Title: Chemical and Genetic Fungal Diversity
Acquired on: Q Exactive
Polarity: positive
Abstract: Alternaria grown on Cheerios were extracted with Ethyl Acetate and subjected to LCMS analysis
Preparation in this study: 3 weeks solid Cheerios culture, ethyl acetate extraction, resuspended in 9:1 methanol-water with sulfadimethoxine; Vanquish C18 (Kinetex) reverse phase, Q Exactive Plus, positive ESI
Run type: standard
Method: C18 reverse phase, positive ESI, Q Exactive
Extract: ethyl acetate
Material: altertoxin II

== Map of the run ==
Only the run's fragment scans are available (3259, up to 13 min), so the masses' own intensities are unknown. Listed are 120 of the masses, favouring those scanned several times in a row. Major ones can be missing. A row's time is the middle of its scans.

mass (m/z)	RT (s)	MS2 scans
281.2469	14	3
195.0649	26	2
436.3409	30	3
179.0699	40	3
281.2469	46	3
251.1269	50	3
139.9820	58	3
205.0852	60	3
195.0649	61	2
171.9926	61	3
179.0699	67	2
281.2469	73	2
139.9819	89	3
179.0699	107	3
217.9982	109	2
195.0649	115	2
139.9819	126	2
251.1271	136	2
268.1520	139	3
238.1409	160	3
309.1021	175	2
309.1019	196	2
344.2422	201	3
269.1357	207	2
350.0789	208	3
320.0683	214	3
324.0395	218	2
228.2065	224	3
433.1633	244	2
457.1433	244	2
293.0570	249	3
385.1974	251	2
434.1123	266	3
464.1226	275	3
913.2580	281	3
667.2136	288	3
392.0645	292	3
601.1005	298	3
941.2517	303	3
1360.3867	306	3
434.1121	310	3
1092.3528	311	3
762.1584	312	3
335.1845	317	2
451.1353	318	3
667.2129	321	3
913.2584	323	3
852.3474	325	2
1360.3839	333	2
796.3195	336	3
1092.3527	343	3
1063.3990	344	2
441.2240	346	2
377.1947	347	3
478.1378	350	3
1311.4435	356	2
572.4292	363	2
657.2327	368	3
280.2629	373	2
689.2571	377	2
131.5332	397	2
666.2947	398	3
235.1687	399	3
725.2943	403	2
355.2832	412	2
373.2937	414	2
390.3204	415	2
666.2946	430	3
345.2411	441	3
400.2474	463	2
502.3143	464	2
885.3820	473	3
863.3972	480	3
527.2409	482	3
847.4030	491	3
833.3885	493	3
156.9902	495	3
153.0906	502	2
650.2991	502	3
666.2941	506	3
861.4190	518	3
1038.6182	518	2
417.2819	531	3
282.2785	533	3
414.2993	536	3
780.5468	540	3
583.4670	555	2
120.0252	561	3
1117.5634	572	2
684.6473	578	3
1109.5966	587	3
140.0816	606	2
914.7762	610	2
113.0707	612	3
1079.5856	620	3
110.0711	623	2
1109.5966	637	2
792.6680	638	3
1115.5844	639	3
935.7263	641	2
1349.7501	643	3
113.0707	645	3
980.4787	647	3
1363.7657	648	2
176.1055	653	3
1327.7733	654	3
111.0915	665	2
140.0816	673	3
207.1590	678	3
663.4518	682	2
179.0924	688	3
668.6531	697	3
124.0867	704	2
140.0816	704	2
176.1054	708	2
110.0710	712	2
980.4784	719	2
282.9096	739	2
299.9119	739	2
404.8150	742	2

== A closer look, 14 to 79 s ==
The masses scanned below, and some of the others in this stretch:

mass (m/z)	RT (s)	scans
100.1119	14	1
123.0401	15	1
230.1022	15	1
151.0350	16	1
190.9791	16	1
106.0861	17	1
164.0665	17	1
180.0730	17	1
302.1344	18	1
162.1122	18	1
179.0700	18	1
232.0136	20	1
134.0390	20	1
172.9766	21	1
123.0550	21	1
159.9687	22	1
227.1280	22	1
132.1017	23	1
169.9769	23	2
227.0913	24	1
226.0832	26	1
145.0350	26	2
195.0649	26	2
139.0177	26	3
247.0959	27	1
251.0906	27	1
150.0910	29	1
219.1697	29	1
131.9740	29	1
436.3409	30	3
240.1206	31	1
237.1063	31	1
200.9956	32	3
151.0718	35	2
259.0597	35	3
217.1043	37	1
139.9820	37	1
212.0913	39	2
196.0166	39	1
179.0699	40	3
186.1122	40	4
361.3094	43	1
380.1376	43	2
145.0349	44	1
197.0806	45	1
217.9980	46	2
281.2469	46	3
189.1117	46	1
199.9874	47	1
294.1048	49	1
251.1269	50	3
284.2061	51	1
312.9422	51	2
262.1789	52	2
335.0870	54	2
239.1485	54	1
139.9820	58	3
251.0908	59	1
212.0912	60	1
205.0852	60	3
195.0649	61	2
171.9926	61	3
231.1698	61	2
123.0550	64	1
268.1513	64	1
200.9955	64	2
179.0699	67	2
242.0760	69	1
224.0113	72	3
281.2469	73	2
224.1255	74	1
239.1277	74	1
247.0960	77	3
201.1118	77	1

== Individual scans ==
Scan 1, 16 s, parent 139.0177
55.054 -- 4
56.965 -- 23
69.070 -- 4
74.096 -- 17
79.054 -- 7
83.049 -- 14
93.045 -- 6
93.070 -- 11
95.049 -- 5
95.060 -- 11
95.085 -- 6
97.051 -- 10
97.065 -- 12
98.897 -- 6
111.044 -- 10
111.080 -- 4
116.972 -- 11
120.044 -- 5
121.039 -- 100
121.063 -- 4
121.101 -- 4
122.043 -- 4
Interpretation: Low-mass fragments fit 93.045 C5H5N2+.

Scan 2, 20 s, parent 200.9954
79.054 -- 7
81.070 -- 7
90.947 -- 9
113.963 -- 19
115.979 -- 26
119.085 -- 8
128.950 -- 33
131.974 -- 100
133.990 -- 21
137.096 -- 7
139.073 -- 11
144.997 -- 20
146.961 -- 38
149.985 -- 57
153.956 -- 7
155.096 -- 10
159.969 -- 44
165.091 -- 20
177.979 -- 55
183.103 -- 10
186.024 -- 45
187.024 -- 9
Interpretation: Reads as iron adduct ion (FeC5H9N2O3+). (p = 0.91)

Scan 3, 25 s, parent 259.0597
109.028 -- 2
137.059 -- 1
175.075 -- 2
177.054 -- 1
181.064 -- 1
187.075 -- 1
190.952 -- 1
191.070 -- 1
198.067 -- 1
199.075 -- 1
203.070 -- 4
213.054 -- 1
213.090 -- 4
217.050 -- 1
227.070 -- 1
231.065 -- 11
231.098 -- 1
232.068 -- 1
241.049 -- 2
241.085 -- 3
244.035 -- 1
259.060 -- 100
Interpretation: The ion is C14H11O5+. (p = 1.00).
Assigned peaks:
- m/z 109.028 C6H5O2+
- m/z 175.075 C11H11O2+ (C3O3 lost)
- m/z 177.054 C10H9O3+ (C4H2O2 lost)
- m/z 181.064 C13H9O+ (CH2O4 lost)
- m/z 187.075 C12H11O2+ (C2O3 lost)
- m/z 203.070 C12H11O3+ (C2O2 lost)
- m/z 213.054 C13H9O3+ (CH2O2 lost)
- m/z 217.050 C12H9O4+ (C2H2O lost)
- m/z 231.065 C13H11O4+ (CO lost)
- m/z 241.049 C14H9O4+ (H2O lost)
- m/z 259.060 precursor

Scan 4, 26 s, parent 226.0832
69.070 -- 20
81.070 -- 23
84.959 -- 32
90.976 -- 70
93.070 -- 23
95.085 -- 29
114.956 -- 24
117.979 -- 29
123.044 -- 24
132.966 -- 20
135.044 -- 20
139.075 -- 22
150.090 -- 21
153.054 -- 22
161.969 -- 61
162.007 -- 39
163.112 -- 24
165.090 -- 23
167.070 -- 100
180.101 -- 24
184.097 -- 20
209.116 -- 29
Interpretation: Low-mass fragments fit 153.054 C8H9O3+, 123.044 C7H7O2+, 95.085 C7H11+, 93.070 C7H9+, 81.070 C6H9+, 69.070 C5H9+.

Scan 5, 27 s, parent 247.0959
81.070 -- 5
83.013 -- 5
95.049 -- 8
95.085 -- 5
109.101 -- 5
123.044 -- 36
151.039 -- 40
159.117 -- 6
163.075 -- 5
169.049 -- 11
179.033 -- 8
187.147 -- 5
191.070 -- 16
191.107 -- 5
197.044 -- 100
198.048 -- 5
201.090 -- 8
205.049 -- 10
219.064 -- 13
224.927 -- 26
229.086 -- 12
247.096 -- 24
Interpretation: Ion C14H15O4+, likely [M+H]+ of C14H14O4; structure open. (p = 0.86).
Assigned peaks:
- m/z 81.070 C6H9+
- m/z 83.013 C4H3O2+
- m/z 95.049 C6H7O+
- m/z 95.085 C7H11+
- m/z 123.044 C7H7O2+
- m/z 151.039 C8H7O3+ (C6H8O lost)
- m/z 159.117 C12H15+ (C2O4 lost)
- m/z 163.075 C10H11O2+ (C4H4O2 lost)
- m/z 169.049 C8H9O4+ (C6H6 lost)
- m/z 179.033 C9H7O4+ (C5H8 lost)
- m/z 191.070 C11H11O3+ (C3H4O lost)
- m/z 191.107 C12H15O2+ (C2O2 lost)
- m/z 201.090 C13H13O2+ (CH2O2 lost)
- m/z 205.049 C11H9O4+ (C3H6 lost)
- m/z 219.064 C12H11O4+ (C2H4 lost)
- m/z 229.086 C14H13O3+ (H2O lost)
- m/z 247.096 precursor
Possible structures for C14H14O4 [M+H]+ (probability):
- CC=CC=CC(=O)C1=C(C)C(=O)C(O)=C(C)C1=O 0.50
- CC=CC=CC(=O)c1cc(C=O)c(OC)cc1O 0.06
- CC=CC=CC(=O)CC1=CC(=O)C(C)=C(O)C1=O 0.06
- other 0.38

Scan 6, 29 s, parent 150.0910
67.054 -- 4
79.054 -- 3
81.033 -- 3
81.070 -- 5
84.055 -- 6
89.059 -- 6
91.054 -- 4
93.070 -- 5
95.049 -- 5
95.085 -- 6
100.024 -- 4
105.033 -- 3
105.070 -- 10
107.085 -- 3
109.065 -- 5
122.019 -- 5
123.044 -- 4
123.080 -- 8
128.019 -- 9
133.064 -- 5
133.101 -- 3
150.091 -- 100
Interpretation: The ion is C9H12NO+. (p = 0.95).
Assigned peaks:
- m/z 67.054 C5H7+ (C4H5NO lost)
- m/z 79.054 C6H7+ (C3H5NO lost)
- m/z 81.033 C5H5O+ (C4H7N lost)
- m/z 81.070 C6H9+ (C3H3NO lost)
- m/z 91.054 C7H7+ (C2H5NO lost)
- m/z 93.070 C7H9+ (C2H3NO lost)
- m/z 95.049 C6H7O+ (C3H5N lost)
- m/z 95.085 C7H11+ (C2HNO lost)
- m/z 105.033 C7H5O+ (C2H7N lost)
- m/z 105.070 C8H9+ (CH3NO lost)
- m/z 107.085 C8H11+ (HNCO lost)
- m/z 109.065 C7H9O+ (C2H3N lost)
- m/z 123.080 C8H11O+ (HCN lost)
- m/z 133.064 C9H9O+ (NH3 lost)
- m/z 150.091 precursor

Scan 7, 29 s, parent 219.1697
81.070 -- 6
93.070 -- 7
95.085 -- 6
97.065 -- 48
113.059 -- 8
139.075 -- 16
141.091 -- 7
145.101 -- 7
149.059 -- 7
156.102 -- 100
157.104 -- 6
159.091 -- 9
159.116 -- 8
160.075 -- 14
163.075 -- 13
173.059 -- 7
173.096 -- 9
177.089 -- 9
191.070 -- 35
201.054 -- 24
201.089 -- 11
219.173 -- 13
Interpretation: Low-mass fragments fit 95.085 C7H11+.

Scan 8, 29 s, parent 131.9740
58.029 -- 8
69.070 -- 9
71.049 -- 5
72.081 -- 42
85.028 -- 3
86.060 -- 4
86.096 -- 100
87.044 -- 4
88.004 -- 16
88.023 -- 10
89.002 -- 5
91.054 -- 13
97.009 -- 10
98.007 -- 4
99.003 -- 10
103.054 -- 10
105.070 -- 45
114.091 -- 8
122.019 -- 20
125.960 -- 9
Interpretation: Not annotated.

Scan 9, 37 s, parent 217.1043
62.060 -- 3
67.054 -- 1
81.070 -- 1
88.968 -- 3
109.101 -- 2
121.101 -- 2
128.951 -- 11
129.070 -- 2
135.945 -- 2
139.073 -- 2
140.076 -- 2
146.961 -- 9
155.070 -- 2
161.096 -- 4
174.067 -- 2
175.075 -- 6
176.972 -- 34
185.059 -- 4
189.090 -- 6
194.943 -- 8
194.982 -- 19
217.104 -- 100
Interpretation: Likely inorganic or metal-containing ion. (p = 0.80)

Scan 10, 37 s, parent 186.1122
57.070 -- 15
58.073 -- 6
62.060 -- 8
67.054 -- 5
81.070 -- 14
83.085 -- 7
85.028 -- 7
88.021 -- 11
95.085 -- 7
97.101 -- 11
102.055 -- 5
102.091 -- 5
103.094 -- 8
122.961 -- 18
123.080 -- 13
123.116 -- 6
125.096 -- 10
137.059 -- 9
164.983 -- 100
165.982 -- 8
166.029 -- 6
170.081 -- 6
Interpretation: The ion is C9H16NO3+. This scan alone may not settle the call. Much of the strong signal is not assigned to this ion.

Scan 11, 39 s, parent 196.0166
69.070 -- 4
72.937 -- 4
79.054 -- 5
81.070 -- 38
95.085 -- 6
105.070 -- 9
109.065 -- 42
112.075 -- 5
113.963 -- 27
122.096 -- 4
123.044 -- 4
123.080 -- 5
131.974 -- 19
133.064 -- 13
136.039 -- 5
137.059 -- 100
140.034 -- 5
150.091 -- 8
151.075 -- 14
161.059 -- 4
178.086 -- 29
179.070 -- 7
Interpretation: Unassigned.

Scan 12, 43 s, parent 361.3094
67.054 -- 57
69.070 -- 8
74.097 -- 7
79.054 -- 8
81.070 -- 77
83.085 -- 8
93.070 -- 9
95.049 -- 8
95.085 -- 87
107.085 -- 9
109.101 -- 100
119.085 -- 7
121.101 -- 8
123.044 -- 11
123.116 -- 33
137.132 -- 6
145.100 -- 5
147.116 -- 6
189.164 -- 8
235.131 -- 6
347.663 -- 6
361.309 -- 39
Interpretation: Tentatively the lipid FA 24:4 (C24H40O2, [M+H]+). (p = 0.74).
Assigned peaks:
- m/z 67.054 C5H7+
- m/z 69.070 C5H9+
- m/z 79.054 C6H7+
- m/z 81.070 C6H9+
- m/z 83.085 C6H11+
- m/z 93.070 C7H9+
- m/z 95.049 C6H7O+
- m/z 95.085 C7H11+
- m/z 107.085 C8H11+
- m/z 109.101 C8H13+
- m/z 119.085 C9H11+
- m/z 121.101 C9H13+
- m/z 123.044 C7H7O2+
- m/z 123.116 C9H15+
- m/z 137.132 C10H17+
- m/z 145.100 C11H13+
- m/z 147.116 C11H15+
- m/z 189.164 C14H21+
- m/z 361.309 precursor

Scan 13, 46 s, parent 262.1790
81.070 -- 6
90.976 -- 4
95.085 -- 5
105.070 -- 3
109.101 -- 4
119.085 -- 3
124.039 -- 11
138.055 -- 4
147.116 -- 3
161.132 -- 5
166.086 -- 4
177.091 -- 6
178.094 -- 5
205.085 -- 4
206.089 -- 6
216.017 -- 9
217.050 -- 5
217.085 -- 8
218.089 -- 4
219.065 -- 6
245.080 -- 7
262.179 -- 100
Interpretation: The ion is C16H24NO2+. This scan alone may not settle the call.

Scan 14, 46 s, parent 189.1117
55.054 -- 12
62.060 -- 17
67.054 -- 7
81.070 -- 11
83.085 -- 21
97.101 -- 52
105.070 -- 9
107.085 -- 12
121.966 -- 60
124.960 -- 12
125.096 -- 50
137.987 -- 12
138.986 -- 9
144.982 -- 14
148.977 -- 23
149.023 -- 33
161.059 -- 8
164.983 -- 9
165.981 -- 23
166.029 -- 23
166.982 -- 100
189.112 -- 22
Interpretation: Ion C9H17O4+, likely [M+H]+ of C9H16O4; structure open. Much of the strong signal is not assigned to this ion.

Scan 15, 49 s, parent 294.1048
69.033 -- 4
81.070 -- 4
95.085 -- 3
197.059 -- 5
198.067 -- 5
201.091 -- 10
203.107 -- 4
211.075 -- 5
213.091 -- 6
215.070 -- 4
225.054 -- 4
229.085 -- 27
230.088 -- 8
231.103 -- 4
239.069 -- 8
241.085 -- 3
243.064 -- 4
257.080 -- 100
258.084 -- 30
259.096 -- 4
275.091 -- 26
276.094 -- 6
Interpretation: [M+H]+ of C15H16O6; a weak lead is Altenuene, COc1cc(O)c2c(c1)C1=CC(O)C(O)CC1(C)OC2=O or something close to it. What was isolated is the M+1 isotope of that ion. (p = 0.56)

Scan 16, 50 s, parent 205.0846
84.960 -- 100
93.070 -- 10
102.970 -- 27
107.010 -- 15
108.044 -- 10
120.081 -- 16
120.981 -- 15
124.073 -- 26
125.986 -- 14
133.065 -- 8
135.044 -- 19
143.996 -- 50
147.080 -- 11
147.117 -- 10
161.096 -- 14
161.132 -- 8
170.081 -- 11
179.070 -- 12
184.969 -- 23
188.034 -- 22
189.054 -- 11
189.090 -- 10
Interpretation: Neutral losses: CO2 to 161.096. Low-mass fragments fit 93.070 C7H9+.

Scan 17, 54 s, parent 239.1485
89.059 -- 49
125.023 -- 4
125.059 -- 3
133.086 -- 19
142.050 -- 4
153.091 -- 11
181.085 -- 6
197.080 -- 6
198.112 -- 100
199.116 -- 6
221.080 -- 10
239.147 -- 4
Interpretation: Tentative composition C10H23O6+. Much of the strong signal is not assigned to this ion.

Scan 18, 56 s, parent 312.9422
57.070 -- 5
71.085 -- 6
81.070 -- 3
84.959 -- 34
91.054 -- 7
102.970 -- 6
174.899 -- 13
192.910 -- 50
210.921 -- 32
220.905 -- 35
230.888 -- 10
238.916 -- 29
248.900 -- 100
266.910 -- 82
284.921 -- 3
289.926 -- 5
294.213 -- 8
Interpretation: Likely inorganic or metal-containing ion. (p = 0.80)

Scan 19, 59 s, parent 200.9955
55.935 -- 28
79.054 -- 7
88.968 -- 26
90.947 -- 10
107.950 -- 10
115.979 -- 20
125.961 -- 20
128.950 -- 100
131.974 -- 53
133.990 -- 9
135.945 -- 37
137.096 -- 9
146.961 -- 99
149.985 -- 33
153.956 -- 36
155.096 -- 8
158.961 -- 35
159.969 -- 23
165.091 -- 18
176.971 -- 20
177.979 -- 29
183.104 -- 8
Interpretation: Likely inorganic or metal-containing ion. (p = 0.80)

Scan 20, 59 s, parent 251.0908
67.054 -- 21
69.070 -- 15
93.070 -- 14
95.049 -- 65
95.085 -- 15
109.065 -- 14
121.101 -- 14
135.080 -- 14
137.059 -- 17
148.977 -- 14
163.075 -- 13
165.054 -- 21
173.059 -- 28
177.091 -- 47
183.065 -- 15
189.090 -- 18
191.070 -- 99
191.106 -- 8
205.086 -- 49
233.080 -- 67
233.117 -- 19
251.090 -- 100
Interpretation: [M+H]+ of C13H14O5; a weak lead is Citrinin, CC1=C2C(=COC(C)C2C)C(=O)C(C(=O)O)=C1O or something close to it. (p = 0.61).
Assigned peaks:
- m/z 67.054 C5H7+
- m/z 69.070 C5H9+
- m/z 93.070 C7H9+
- m/z 95.049 C6H7O+
- m/z 95.085 C7H11+
- m/z 109.065 C7H9O+
- m/z 121.101 C9H13+
- m/z 135.080 C9H11O+
- m/z 137.059 C8H9O2+
- m/z 163.075 C10H11O2+ (C3H4O3 lost)
- m/z 165.054 C9H9O3+ (C4H6O2 lost)
- m/z 173.059 C11H9O2+ (C2H6O3 lost)
- m/z 177.091 C11H13O2+ (C2H2O3 lost)
- m/z 183.065 C9H11O4+ (C4H4O lost)
- m/z 189.090 C12H13O2+ (CH2O3 lost)
- m/z 191.070 C11H11O3+ (C2H4O2 lost)
- m/z 205.086 C12H13O3+ (CH2O2 lost)
- m/z 233.080 C13H13O4+ (H2O lost)
- m/z 251.090 precursor
Possible structures for C13H14O5 [M+H]+ (probability):
- Citrinin, CC1=C2C(=COC(C)C2C)C(=O)C(C(=O)O)=C1O 0.32
- other 0.68

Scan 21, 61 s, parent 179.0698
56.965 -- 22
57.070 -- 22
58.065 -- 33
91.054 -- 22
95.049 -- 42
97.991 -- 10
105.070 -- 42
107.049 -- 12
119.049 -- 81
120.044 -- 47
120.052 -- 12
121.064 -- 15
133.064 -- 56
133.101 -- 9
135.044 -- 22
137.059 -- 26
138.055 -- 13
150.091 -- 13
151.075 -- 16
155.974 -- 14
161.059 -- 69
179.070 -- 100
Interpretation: Ion C10H11O3+, likely [M+H]+ of C10H10O3; structure open. (p = 0.89).
Assigned peaks:
- m/z 91.054 C7H7+ (C3H4O3 lost)
- m/z 95.049 C6H7O+ (C4H4O2 lost)
- m/z 105.070 C8H9+ (C2H2O3 lost)
- m/z 107.049 C7H7O+ (C3H4O2 lost)
- m/z 119.049 C8H7O+ (C2H4O2 lost)
- m/z 121.064 C8H9O+ (C2H2O2 lost)
- m/z 133.064 C9H9O+ (CH2O2 lost)
- m/z 135.044 C8H7O2+ (C2H4O lost)
- m/z 137.059 C8H9O2+ (C2H2O lost)
- m/z 151.075 C9H11O2+ (CO lost)
- m/z 161.059 C10H9O2+ (H2O lost)
- m/z 179.070 precursor

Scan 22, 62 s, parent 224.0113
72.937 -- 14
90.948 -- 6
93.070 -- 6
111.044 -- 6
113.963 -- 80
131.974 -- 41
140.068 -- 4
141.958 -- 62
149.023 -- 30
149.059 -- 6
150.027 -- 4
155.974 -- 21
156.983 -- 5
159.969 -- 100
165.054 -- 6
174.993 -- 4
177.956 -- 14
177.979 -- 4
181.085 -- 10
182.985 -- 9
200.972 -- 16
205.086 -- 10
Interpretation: Reads as iron adduct ion (FeC7H10N3O2+). (p = 0.88)

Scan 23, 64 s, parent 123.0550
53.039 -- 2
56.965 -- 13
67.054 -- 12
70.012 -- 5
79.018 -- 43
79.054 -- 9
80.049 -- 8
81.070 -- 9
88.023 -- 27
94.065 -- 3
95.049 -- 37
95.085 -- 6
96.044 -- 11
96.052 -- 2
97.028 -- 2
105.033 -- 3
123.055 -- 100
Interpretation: [M+H]+ of C6H6N2O, probably Nicotinamide, NC(=O)c1cccnc1.

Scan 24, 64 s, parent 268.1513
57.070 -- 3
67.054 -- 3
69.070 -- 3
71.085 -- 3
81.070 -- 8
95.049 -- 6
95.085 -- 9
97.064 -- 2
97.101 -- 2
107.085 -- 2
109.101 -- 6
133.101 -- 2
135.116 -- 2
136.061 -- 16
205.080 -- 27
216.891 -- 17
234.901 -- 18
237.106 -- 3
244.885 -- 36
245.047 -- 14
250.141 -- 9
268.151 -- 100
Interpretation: The ion is C12H23NNaO4+. Another ion of the same compound would help confirm this.

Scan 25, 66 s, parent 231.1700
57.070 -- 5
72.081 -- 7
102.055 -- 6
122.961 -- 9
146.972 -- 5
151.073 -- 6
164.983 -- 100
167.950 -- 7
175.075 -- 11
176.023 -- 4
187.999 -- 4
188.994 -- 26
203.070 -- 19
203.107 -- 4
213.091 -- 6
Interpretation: Tentative composition C11H23N2O3+. This scan alone may not settle the call. Much of the strong signal is not assigned to this ion.

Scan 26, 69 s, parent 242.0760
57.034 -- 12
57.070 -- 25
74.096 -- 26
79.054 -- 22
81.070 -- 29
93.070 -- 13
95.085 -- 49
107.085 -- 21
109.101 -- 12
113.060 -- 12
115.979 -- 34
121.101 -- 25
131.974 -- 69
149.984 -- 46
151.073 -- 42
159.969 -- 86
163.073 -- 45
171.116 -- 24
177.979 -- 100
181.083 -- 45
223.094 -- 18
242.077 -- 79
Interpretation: Low-mass fragments fit 113.060 C6H9O2+, 57.070 C4H9+, 57.034 C3H5O+.

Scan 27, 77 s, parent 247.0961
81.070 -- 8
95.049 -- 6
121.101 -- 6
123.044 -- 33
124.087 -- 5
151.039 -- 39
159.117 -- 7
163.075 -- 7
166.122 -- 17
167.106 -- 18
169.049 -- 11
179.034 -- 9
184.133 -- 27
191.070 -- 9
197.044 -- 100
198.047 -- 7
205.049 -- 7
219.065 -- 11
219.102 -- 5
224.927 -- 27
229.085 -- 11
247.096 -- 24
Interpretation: Ion C14H15O4+, likely [M+H]+ of C14H14O4; structure open.

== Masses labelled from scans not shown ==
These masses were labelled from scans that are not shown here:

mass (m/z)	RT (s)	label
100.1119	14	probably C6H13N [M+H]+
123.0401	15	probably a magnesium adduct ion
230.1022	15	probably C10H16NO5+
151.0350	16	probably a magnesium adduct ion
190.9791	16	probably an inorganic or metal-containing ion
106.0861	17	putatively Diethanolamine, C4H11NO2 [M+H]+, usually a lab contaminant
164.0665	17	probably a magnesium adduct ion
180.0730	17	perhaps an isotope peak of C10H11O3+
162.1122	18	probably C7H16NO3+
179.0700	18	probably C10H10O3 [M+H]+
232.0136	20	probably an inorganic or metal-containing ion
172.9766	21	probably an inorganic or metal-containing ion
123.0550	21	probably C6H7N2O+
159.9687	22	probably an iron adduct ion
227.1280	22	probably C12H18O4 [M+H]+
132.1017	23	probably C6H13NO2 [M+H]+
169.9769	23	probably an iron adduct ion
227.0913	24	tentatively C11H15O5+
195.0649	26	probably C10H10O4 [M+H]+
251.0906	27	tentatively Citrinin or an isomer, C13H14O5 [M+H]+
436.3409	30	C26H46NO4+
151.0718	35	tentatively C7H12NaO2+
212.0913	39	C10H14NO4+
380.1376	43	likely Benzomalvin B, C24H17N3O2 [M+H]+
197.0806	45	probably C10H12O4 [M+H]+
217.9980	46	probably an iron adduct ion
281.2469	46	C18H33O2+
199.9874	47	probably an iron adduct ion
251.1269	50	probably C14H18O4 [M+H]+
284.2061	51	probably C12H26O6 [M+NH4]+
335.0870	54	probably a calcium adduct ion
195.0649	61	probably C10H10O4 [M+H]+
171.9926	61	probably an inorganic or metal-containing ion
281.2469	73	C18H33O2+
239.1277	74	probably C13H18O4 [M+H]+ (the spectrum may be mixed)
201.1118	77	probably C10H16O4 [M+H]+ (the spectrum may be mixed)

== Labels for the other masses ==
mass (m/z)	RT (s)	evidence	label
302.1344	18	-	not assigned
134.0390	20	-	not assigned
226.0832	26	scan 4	not assigned
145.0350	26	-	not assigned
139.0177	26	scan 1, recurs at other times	not assigned (perhaps background, or a peak's tail)
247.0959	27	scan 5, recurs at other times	probably C14H14O4 [M+H]+ (perhaps background, or a peak's tail)
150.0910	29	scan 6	C9H12NO+
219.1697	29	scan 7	not assigned
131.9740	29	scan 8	not assigned
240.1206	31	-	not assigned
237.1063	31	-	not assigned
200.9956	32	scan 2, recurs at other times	probably an iron adduct ion (perhaps background, or a peak's tail)
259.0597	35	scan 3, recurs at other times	C14H11O5+ (perhaps background, or a peak's tail)
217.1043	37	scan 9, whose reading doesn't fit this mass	not assigned
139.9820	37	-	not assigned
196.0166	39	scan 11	not assigned
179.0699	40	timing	probably [M+H-H2O]+ of the molecule that gives 197.0806 (C10H12O4)
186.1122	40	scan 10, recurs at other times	probably C9H16NO3+ (the spectrum may be mixed) (perhaps background, or a peak's tail)
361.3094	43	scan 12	tentatively FA 24:4, C24H40O2 [M+H]+
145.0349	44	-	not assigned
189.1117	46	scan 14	probably C9H16O4 [M+H]+ (the spectrum may be mixed)
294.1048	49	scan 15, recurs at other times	perhaps an isotope peak of C15H17O6+ (perhaps background, or a peak's tail)
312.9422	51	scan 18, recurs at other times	probably an inorganic or metal-containing ion (perhaps background, or a peak's tail)
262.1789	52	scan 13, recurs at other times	probably C16H24NO2+ (perhaps background, or a peak's tail)
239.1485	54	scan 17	tentatively C10H23O6+ (the spectrum may be mixed)
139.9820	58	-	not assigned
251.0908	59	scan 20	tentatively Citrinin or an isomer, C13H14O5 [M+H]+
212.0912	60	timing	probably [M+NH4]+ of the molecule that gives 195.0649 (C10H10O4)
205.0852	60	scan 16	not assigned
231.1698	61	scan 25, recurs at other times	tentatively C11H23N2O3+ (the spectrum may be mixed) (perhaps background, or a peak's tail)
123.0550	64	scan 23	likely Nicotinamide, C6H6N2O [M+H]+
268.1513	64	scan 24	probably C12H23NNaO4+
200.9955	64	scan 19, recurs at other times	probably an inorganic or metal-containing ion (perhaps background, or a peak's tail)
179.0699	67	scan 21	probably C10H10O3 [M+H]+
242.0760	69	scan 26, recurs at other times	not assigned (perhaps background, or a peak's tail)
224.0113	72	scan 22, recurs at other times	probably an iron adduct ion (perhaps background, or a peak's tail)
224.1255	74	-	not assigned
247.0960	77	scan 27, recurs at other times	probably C14H14O4 [M+H]+ (perhaps background, or a peak's tail)

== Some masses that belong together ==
- At 45 s, 2 masses probably come from one molecule, C10H12O4: 197.0806 [M+H]+ and 179.0699 [M+H-H2O]+.
- At 61 s, 2 masses probably come from one molecule, C10H10O4: 195.0649 [M+H]+ and 212.0912 [M+NH4]+.